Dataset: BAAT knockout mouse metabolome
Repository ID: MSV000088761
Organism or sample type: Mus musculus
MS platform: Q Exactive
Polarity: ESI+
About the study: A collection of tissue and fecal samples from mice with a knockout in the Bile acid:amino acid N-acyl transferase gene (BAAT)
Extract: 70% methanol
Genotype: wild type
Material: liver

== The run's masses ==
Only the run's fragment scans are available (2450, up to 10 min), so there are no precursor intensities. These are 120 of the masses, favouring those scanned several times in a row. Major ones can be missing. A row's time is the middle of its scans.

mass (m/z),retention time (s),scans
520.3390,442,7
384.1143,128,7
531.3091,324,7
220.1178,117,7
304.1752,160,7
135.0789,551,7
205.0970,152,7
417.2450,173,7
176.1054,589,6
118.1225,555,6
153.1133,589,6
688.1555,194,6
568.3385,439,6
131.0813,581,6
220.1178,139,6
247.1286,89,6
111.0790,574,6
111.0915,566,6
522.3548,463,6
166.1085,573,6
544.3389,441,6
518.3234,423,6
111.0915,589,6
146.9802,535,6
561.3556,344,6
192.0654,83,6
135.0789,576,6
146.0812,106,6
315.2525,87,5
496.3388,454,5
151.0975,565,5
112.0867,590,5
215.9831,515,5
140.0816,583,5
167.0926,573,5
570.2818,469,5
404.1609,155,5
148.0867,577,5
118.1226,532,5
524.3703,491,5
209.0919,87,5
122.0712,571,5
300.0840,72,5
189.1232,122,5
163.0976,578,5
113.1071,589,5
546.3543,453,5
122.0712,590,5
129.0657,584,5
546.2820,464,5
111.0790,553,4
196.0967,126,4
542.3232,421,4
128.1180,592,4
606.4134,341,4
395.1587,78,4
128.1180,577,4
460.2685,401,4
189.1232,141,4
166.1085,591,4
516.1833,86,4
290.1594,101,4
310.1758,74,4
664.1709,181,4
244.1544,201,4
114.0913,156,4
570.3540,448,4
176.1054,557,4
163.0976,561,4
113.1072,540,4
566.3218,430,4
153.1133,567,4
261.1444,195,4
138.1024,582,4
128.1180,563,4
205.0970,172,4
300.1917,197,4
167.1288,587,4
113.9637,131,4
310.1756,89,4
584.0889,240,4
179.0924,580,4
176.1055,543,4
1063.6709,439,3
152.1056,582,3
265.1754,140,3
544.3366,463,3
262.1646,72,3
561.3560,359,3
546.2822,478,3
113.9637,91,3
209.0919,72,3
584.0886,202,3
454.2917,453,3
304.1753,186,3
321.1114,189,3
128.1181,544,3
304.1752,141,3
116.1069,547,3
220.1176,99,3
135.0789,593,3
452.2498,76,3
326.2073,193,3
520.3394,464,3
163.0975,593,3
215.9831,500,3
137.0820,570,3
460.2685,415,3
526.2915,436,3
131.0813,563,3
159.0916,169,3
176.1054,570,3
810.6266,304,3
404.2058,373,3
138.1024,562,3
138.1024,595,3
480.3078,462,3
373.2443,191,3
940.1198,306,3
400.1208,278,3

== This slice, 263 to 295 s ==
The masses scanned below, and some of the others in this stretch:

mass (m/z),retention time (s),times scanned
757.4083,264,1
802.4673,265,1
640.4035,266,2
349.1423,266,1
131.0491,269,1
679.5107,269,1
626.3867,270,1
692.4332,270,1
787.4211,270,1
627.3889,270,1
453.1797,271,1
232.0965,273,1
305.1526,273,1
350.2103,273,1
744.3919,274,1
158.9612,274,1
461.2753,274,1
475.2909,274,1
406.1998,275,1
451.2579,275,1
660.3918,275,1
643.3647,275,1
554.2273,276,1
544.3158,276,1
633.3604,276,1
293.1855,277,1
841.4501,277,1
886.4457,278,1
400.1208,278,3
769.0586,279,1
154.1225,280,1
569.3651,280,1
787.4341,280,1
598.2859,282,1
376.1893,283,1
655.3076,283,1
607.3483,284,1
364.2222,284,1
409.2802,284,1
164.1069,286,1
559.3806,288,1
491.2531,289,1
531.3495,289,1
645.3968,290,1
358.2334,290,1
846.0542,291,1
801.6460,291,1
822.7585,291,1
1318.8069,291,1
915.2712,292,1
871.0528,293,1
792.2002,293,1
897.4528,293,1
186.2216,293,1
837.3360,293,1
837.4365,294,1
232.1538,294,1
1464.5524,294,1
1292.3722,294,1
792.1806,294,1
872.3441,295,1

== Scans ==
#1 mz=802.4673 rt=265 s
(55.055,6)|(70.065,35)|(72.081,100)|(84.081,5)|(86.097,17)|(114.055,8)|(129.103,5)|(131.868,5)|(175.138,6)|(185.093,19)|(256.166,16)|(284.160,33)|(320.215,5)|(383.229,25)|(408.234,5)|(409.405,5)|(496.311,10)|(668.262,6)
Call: Small ions: 114.055 C5H8NO2+, 86.097 C5H12N+, 84.081 C5H10N+, 72.081 C4H10N+, 70.065 C4H8N+, 55.055 C4H7+. Commonly read as 86.097 (leucine or isoleucine immonium), 70.065 (proline immonium), though other structures fit. Formula: undetermined. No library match.

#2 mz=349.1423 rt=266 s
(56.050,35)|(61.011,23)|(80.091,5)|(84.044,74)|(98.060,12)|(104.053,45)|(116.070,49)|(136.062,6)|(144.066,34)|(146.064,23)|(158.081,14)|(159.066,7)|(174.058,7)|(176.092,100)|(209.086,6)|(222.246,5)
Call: Mass differences fit C8H13NO5 to 146.064. Ranked ion formulas (unconfirmed): C14H25N2O6S+, score 0.61. If right, neutral C14H24N2O6S, [M+H]+. If C14H25N2O6S+: peaks explained: 176.092 C7H14NO4+, 174.058 C7H12NO2S+, 159.066 C7H11O4+, 158.081 C7H12NO3+, 146.064 C6H12NOS+, 144.066 C6H10NO3+, 116.070 C5H10NO2+, 104.053 C4H10NS+, 98.060 C5H8NO+, 84.044 C4H6NO+, 61.011 C2H5S+, 56.050 C3H6N+. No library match.

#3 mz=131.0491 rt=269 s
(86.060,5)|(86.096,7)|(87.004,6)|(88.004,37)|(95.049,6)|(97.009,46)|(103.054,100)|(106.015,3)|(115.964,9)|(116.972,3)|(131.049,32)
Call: Tentatively Cinnamic acid, O=C(O)C=Cc1ccccc1 (C9H8O2, [M+H-H2O]+).
Peaks:
103.054 C8H7+
131.049 C9H7O+ (precursor)
Possible structures for C9H8O2 [M+H-H2O]+ (probability):
Cinnamic acid, O=C(O)C=Cc1ccccc1: 0.68
other: 0.32

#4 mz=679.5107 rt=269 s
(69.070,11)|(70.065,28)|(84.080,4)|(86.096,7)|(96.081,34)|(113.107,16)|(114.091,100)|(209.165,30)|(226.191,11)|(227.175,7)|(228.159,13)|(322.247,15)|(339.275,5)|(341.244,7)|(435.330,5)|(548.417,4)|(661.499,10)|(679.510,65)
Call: [M+H]+ of C36H66N6O6, probably O=C1CCCCCNC(=O)CCCCCNC(=O)CCCCCNC(=O)CCCCCNC(=O)CCCCCNC(=O)CCCCCN1. Class: Lactams.
Peaks:
69.070 C5H9+
70.065 C4H8N+
84.080 C5H10N+
86.096 C5H12N+
96.081 C6H10N+
113.107 C6H13N2+
114.091 C6H12NO+
209.165 C12H21N2O+
226.191 C12H24N3O+
227.175 C12H23N2O2+
228.159 C12H22NO3+
339.275 C18H35N4O2+
661.499 C36H65N6O5+
679.510 C36H67N6O6+ (precursor)
Possible structures for C36H66N6O6 [M+H]+ (probability):
O=C1CCCCCNC(=O)CCCCCNC(=O)CCCCCNC(=O)CCCCCNC(=O)CCCCCNC(=O)CCCCCN1: 0.74
other: 0.26

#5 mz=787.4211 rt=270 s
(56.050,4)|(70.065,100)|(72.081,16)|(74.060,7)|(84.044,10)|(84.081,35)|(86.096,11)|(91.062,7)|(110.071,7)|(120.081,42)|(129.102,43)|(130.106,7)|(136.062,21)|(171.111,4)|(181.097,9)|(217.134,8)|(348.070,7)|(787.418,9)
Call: Small ions: 136.062 C5H6N5+, 129.102 C6H13N2O+, 120.081 C8H10N+, 110.071 C5H8N3+, 86.096 C5H12N+, 84.081 C5H10N+, 84.044 C4H6NO+, 74.060 C3H8NO+, 72.081 C4H10N+, 70.065 C4H8N+. Commonly read as 136.062 (protonated adenine), 120.081 (phenylalanine immonium), 84.081 (lysine or pipecolate immonium), though other structures fit. Formula: undetermined. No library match.

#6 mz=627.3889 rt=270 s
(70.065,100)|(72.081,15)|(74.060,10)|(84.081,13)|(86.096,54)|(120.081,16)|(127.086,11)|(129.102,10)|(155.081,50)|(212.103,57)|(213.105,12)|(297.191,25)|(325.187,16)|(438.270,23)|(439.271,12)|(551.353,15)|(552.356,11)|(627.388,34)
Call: Ion C29H52N7O8+, likely [M+H]+ of C29H51N7O8; structure open. Class: Polypeptides. The selected precursor is its M+1 isotope peak.

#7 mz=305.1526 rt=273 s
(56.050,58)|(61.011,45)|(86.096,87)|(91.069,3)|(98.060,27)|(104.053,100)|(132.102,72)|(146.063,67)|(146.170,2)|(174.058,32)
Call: Tentatively N-acetyl-methionyl-leucine, CSCCC(NC(C)=O)C(=O)NC(CC(C)C)C(=O)O or a related isomer (C13H24N2O4S, [M+H]+). Class: Carboxylic acids and derivatives.
Peaks:
56.050 C3H6N+
61.011 C2H5S+
86.096 C5H12N+
98.060 C5H8NO+
104.053 C4H10NS+
132.102 C6H14NO2+
146.063 C6H12NOS+
174.058 C7H12NO2S+
Possible structures for C13H24N2O4S [M+H]+ (probability):
N-acetyl-methionyl-leucine, CSCCC(NC(C)=O)C(=O)NC(CC(C)C)C(=O)O: 0.42
N-acetyl-methionyl-isoleucine, CCC(C)C(NC(=O)C(CCSC)NC(C)=O)C(=O)O: 0.10
other: 0.48

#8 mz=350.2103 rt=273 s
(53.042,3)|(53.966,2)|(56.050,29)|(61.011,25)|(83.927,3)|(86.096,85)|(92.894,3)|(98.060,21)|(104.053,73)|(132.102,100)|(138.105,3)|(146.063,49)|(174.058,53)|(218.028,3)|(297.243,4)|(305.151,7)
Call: Ranked ion formulas (unconfirmed): C15H32N3O4S+, score 0.75. If right, neutral C15H31N3O4S, [M+H]+. If C15H32N3O4S+: assigned product ions: 305.151 C13H25N2O4S+, 174.058 C7H12NO2S+, 146.063 C6H12NOS+, 132.102 C6H14NO2+, 104.053 C4H10NS+, 98.060 C5H8NO+, 86.096 C5H12N+, 61.011 C2H5S+, 56.050 C3H6N+. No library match.

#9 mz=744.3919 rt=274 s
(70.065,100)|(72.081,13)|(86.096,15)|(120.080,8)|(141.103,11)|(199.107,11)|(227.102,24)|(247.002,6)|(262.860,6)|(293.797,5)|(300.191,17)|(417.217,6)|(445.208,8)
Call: Small ions: 120.080 C8H10N+, 86.096 C5H12N+, 72.081 C4H10N+, 70.065 C4H8N+. Commonly read as 86.096 (leucine or isoleucine immonium), 70.065 (proline immonium), though other structures fit. Formula: undetermined. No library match.

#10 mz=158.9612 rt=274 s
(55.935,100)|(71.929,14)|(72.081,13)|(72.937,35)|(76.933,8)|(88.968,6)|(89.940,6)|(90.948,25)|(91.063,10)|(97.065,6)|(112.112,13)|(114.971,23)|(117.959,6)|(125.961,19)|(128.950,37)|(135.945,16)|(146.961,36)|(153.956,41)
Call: Reads as inorganic or metal-containing ion.

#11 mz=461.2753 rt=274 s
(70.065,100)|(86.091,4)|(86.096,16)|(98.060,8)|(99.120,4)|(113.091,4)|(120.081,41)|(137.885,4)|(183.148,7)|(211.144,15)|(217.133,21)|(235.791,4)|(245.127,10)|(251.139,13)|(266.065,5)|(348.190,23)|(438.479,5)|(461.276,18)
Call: Tentatively CC(C)CC(C)NC(=O)C(Cc1ccccc1)NC(=O)C1CCCN1C(=O)C(N)CC(=O)O or a related isomer (C24H36N4O5, [M+H]+).
Peaks:
70.065 C4H8N+
86.096 C5H12N+
98.060 C5H8NO+
120.081 C8H10N+
183.148 C10H19N2O+
211.144 C11H19N2O2+
217.133 C13H17N2O+
245.127 C14H17N2O2+
251.139 C13H19N2O3+
348.190 C18H26N3O4+
461.276 C24H37N4O5+ (precursor)

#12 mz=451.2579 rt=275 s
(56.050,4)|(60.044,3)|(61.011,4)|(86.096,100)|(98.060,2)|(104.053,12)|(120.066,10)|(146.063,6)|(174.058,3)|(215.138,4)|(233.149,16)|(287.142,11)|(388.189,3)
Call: Ranked ion formulas (unconfirmed): C27H35N2O4+, score 0.58; C19H39N4O6S+, score 0.10. If right, neutral C27H34N2O4, [M+H]+. If C27H35N2O4+: fragment formulas: 287.142 C21H19O+, 233.149 C10H21N2O4+, 120.066 C4H10NO3+, 86.096 C5H12N+, 56.050 C3H6N+. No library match.

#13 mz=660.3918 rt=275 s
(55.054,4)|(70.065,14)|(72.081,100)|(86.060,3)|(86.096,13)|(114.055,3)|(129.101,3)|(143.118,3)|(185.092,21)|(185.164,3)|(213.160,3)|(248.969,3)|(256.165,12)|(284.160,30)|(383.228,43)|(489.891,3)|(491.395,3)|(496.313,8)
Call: Ion formula probably C29H54N7O10+. This spectrum alone may not be enough to confirm it.
Peaks:
70.065 C4H8N+
72.081 C4H10N+
86.096 C5H12N+
185.092 C8H13N2O3+
256.165 C12H22N3O3+
284.160 C13H22N3O4+

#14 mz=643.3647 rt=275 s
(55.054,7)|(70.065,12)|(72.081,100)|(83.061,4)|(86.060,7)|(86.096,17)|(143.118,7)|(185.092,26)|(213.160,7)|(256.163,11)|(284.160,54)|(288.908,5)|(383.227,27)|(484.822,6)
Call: Small ions: 143.118 C7H15N2O+, 86.096 C5H12N+, 86.060 C4H8NO+, 72.081 C4H10N+, 70.065 C4H8N+, 55.054 C4H7+. Commonly read as 86.096 (leucine or isoleucine immonium), though other structures fit. Ranked ion formulas (unconfirmed): C29H51N6O10+, score 0.21. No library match.

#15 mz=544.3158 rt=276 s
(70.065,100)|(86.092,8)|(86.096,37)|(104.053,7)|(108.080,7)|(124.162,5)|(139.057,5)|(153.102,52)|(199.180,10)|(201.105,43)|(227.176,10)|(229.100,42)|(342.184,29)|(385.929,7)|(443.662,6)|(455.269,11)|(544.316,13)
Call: Ion formula probably C25H46N5O6S+.
Peaks:
70.065 C4H8N+
86.096 C5H12N+
104.053 C4H10NS+
108.080 C7H10N+
139.057 C8H11S+
153.102 C8H13N2O+
199.180 C11H23N2O+
201.105 C9H17N2OS+
342.184 C16H28N3O3S+
455.269 C22H39N4O4S+
544.316 C25H46N5O6S+ (precursor)
Possible structures for C25H45N5O6S [M+H]+ (probability):
CSCCC(NC(=O)C1CCCN1)C(=O)NC(CC(C)C)C(=O)NC(CC(C)C)C(=O)NC(C)C(=O)O (in silico): 0.08
CCC(C)C(N)C(=O)N1CCCC1C(=O)NC(CCSC)C(=O)NC(CC(C)C)C(=O)NC(C)C(=O)O (in silico): 0.05
other: 0.87

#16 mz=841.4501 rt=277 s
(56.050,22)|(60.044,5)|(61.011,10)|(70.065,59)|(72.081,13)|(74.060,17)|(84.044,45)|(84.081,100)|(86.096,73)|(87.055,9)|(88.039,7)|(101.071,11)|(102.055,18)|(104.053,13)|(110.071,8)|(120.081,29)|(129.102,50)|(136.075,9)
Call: Small ions: 136.075 C8H10NO+, 129.102 C6H13N2O+, 120.081 C8H10N+, 110.071 C5H8N3+, 102.055 C4H8NO2+, 101.071 C4H9N2O+, 88.039 C3H6NO2+, 87.055 C3H7N2O+, 86.096 C5H12N+, 84.081 C5H10N+, 84.044 C4H6NO+, 74.060 C3H8NO+, 72.081 C4H10N+, 70.065 C4H8N+, 60.044 C2H6NO+, 56.050 C3H6N+. Commonly read as 120.081 (phenylalanine immonium), 86.096 (leucine or isoleucine immonium), 84.081 (lysine or pipecolate immonium), though other structures fit. Formula: undetermined. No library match.

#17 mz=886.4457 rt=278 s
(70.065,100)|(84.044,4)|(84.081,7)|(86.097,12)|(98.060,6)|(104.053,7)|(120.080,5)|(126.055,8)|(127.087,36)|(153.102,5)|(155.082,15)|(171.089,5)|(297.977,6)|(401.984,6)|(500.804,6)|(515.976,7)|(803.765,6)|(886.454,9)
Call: Small ions: 155.082 C7H11N2O2+, 153.102 C8H13N2O+, 127.087 C6H11N2O+, 126.055 C6H8NO2+, 120.080 C8H10N+, 98.060 C5H8NO+, 86.097 C5H12N+, 84.081 C5H10N+, 70.065 C4H8N+. Commonly read as 70.065 (proline immonium), though other structures fit. Formula: undetermined. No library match.

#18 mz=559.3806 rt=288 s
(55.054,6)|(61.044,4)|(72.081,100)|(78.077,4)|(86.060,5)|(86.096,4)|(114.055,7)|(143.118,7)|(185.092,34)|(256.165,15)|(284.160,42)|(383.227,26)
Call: Ranked ion formulas (unconfirmed): C26H51N6O7+, score 0.81. If right, neutral C26H50N6O7, [M+H]+. If C26H51N6O7+: fragment formulas: 284.160 C13H22N3O4+, 256.165 C12H22N3O3+, 185.092 C8H13N2O3+, 143.118 C7H15N2O+, 114.055 C5H8NO2+, 86.096 C5H12N+, 86.060 C4H8NO+, 72.081 C4H10N+, 55.054 C4H7+. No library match.

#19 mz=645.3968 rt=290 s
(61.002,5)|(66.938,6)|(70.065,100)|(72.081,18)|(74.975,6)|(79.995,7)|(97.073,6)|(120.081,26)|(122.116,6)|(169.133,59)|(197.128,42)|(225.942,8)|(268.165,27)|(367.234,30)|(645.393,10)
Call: Ion formula probably C33H53N6O7+.
Peaks:
70.065 C4H8N+
72.081 C4H10N+
120.081 C8H10N+
169.133 C9H17N2O+
197.128 C10H17N2O2+
268.165 C13H22N3O3+
367.234 C18H31N4O4+
645.393 C33H53N6O7+ (precursor)

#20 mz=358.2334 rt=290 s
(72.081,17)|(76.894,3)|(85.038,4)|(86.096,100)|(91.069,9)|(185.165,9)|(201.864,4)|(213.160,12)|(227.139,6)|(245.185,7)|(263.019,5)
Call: Ion C17H32N3O5+, likely [M+H]+ of C17H31N3O5; structure open.
Peaks:
72.081 C4H10N+
86.096 C5H12N+
185.165 C10H21N2O+
213.160 C11H21N2O2+
227.139 C11H19N2O3+
245.185 C12H25N2O3+

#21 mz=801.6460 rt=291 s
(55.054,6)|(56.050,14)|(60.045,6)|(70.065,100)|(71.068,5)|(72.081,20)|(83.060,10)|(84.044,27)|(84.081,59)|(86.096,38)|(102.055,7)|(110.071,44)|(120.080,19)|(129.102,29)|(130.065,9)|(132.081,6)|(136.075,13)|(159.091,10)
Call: Small ions: 159.091 C10H11N2+, 136.075 C8H10NO+, 132.081 C9H10N+, 130.065 C9H8N+, 129.102 C6H13N2O+, 120.080 C8H10N+, 110.071 C5H8N3+, 102.055 C4H8NO2+, 86.096 C5H12N+, 84.081 C5H10N+, 84.044 C4H6NO+, 83.060 C4H7N2+, 72.081 C4H10N+, 70.065 C4H8N+, 60.045 C2H6NO+, 56.050 C3H6N+, 55.054 C4H7+. Commonly read as 120.080 (phenylalanine immonium), 110.071 (histidine immonium), 86.096 (leucine or isoleucine immonium), though other structures fit. Formula: undetermined. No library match.

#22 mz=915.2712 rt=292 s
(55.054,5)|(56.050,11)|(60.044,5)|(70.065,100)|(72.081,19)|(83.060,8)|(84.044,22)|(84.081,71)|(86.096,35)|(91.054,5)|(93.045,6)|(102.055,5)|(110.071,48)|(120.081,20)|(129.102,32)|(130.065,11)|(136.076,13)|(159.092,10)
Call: Small ions: 159.092 C10H11N2+, 136.076 C8H10NO+, 130.065 C9H8N+, 129.102 C6H13N2O+, 120.081 C8H10N+, 110.071 C5H8N3+, 93.045 C5H5N2+, 86.096 C5H12N+, 84.081 C5H10N+, 84.044 C4H6NO+, 83.060 C4H7N2+, 72.081 C4H10N+, 70.065 C4H8N+, 60.044 C2H6NO+, 56.050 C3H6N+. Commonly read as 120.081 (phenylalanine immonium), 110.071 (histidine immonium), 86.096 (leucine or isoleucine immonium), though other structures fit. Formula: undetermined. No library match.

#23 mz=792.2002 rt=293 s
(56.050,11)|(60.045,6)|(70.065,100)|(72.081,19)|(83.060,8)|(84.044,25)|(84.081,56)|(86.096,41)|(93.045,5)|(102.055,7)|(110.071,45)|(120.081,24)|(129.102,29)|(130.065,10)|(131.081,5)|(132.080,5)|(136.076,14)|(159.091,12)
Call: Small ions: 159.091 C10H11N2+, 136.076 C8H10NO+, 130.065 C9H8N+, 129.102 C6H13N2O+, 120.081 C8H10N+, 110.071 C5H8N3+, 102.055 C4H8NO2+, 93.045 C5H5N2+, 86.096 C5H12N+, 84.081 C5H10N+, 84.044 C4H6NO+, 83.060 C4H7N2+, 72.081 C4H10N+, 70.065 C4H8N+, 60.045 C2H6NO+, 56.050 C3H6N+. Commonly read as 120.081 (phenylalanine immonium), 110.071 (histidine immonium), 86.096 (leucine or isoleucine immonium), though other structures fit. Formula: undetermined. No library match.

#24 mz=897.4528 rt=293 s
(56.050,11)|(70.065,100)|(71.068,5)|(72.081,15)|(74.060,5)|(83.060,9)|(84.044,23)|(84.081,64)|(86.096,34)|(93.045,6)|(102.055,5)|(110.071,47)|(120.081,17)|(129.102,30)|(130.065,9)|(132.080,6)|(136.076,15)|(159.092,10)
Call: Small ions: 159.092 C10H11N2+, 136.076 C8H10NO+, 132.080 C9H10N+, 130.065 C9H8N+, 129.102 C6H13N2O+, 120.081 C8H10N+, 110.071 C5H8N3+, 102.055 C4H8NO2+, 93.045 C5H5N2+, 86.096 C5H12N+, 84.081 C5H10N+, 84.044 C4H6NO+, 83.060 C4H7N2+, 74.060 C3H8NO+, 72.081 C4H10N+, 70.065 C4H8N+, 56.050 C3H6N+. Commonly read as 120.081 (phenylalanine immonium), 110.071 (histidine immonium), 86.096 (leucine or isoleucine immonium), though other structures fit. Formula: undetermined. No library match.

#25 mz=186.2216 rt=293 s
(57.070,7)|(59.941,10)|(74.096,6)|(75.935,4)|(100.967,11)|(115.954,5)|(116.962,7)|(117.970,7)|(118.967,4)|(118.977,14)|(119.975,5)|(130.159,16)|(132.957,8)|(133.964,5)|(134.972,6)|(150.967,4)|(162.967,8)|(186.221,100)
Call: Ion formula C12H28N+; adduct and structure open.

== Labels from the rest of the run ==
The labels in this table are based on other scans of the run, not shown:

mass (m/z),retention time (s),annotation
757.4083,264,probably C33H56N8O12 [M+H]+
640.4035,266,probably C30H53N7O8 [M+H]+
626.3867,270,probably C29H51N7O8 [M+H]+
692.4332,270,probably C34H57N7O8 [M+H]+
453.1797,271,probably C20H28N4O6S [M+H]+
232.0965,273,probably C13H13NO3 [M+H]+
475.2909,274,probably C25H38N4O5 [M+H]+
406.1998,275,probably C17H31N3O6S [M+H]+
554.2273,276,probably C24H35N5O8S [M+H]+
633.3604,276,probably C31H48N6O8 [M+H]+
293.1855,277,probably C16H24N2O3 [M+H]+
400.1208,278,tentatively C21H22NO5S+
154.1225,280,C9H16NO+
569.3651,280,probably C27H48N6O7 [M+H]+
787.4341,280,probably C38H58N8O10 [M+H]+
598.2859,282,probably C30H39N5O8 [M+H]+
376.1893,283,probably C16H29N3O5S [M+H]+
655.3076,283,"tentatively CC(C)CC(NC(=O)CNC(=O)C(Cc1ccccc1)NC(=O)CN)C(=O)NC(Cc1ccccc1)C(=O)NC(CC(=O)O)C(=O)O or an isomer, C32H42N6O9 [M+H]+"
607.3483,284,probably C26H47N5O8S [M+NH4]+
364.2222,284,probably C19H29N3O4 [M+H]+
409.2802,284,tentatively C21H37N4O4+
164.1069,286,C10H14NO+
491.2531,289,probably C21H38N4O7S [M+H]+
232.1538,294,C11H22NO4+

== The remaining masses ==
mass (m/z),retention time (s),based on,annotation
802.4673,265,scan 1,not assigned
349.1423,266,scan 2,not assigned
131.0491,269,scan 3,"tentatively Cinnamic acid, C9H8O2 [M+H-H2O]+"
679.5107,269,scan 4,"likely O=C1CCCCCNC(=O)CCCCCNC(=O)CCCCCNC(=O)CCCCCNC(=O)CCCCCNC(=O)CCCCCN1, C36H66N6O6 [M+H]+, usually a lab contaminant"
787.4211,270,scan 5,not assigned
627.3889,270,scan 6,perhaps an isotope peak of C29H52N7O8+
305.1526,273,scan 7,"tentatively N-acetyl-methionyl-leucine or an isomer, C13H24N2O4S [M+H]+"
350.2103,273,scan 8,not assigned
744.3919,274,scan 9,not assigned
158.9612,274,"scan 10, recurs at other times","probably an inorganic or metal-containing ion (perhaps background, or a peak's tail)"
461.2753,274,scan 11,"tentatively CC(C)CC(C)NC(=O)C(Cc1ccccc1)NC(=O)C1CCCN1C(=O)C(N)CC(=O)O or an isomer, C24H36N4O5 [M+H]+"
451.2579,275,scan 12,not assigned
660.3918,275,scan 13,tentatively C29H54N7O10+
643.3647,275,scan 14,not assigned
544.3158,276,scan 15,tentatively C25H46N5O6S+
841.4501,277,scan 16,not assigned
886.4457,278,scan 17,not assigned
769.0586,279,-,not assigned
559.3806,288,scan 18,not assigned
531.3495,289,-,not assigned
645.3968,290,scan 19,tentatively C33H53N6O7+
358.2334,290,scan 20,probably C17H31N3O5 [M+H]+
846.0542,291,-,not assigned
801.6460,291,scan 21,not assigned
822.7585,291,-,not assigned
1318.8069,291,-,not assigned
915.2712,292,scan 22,not assigned
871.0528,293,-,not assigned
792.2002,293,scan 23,not assigned
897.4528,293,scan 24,not assigned
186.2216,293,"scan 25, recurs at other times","probably C12H28N+ (perhaps background, or a peak's tail)"
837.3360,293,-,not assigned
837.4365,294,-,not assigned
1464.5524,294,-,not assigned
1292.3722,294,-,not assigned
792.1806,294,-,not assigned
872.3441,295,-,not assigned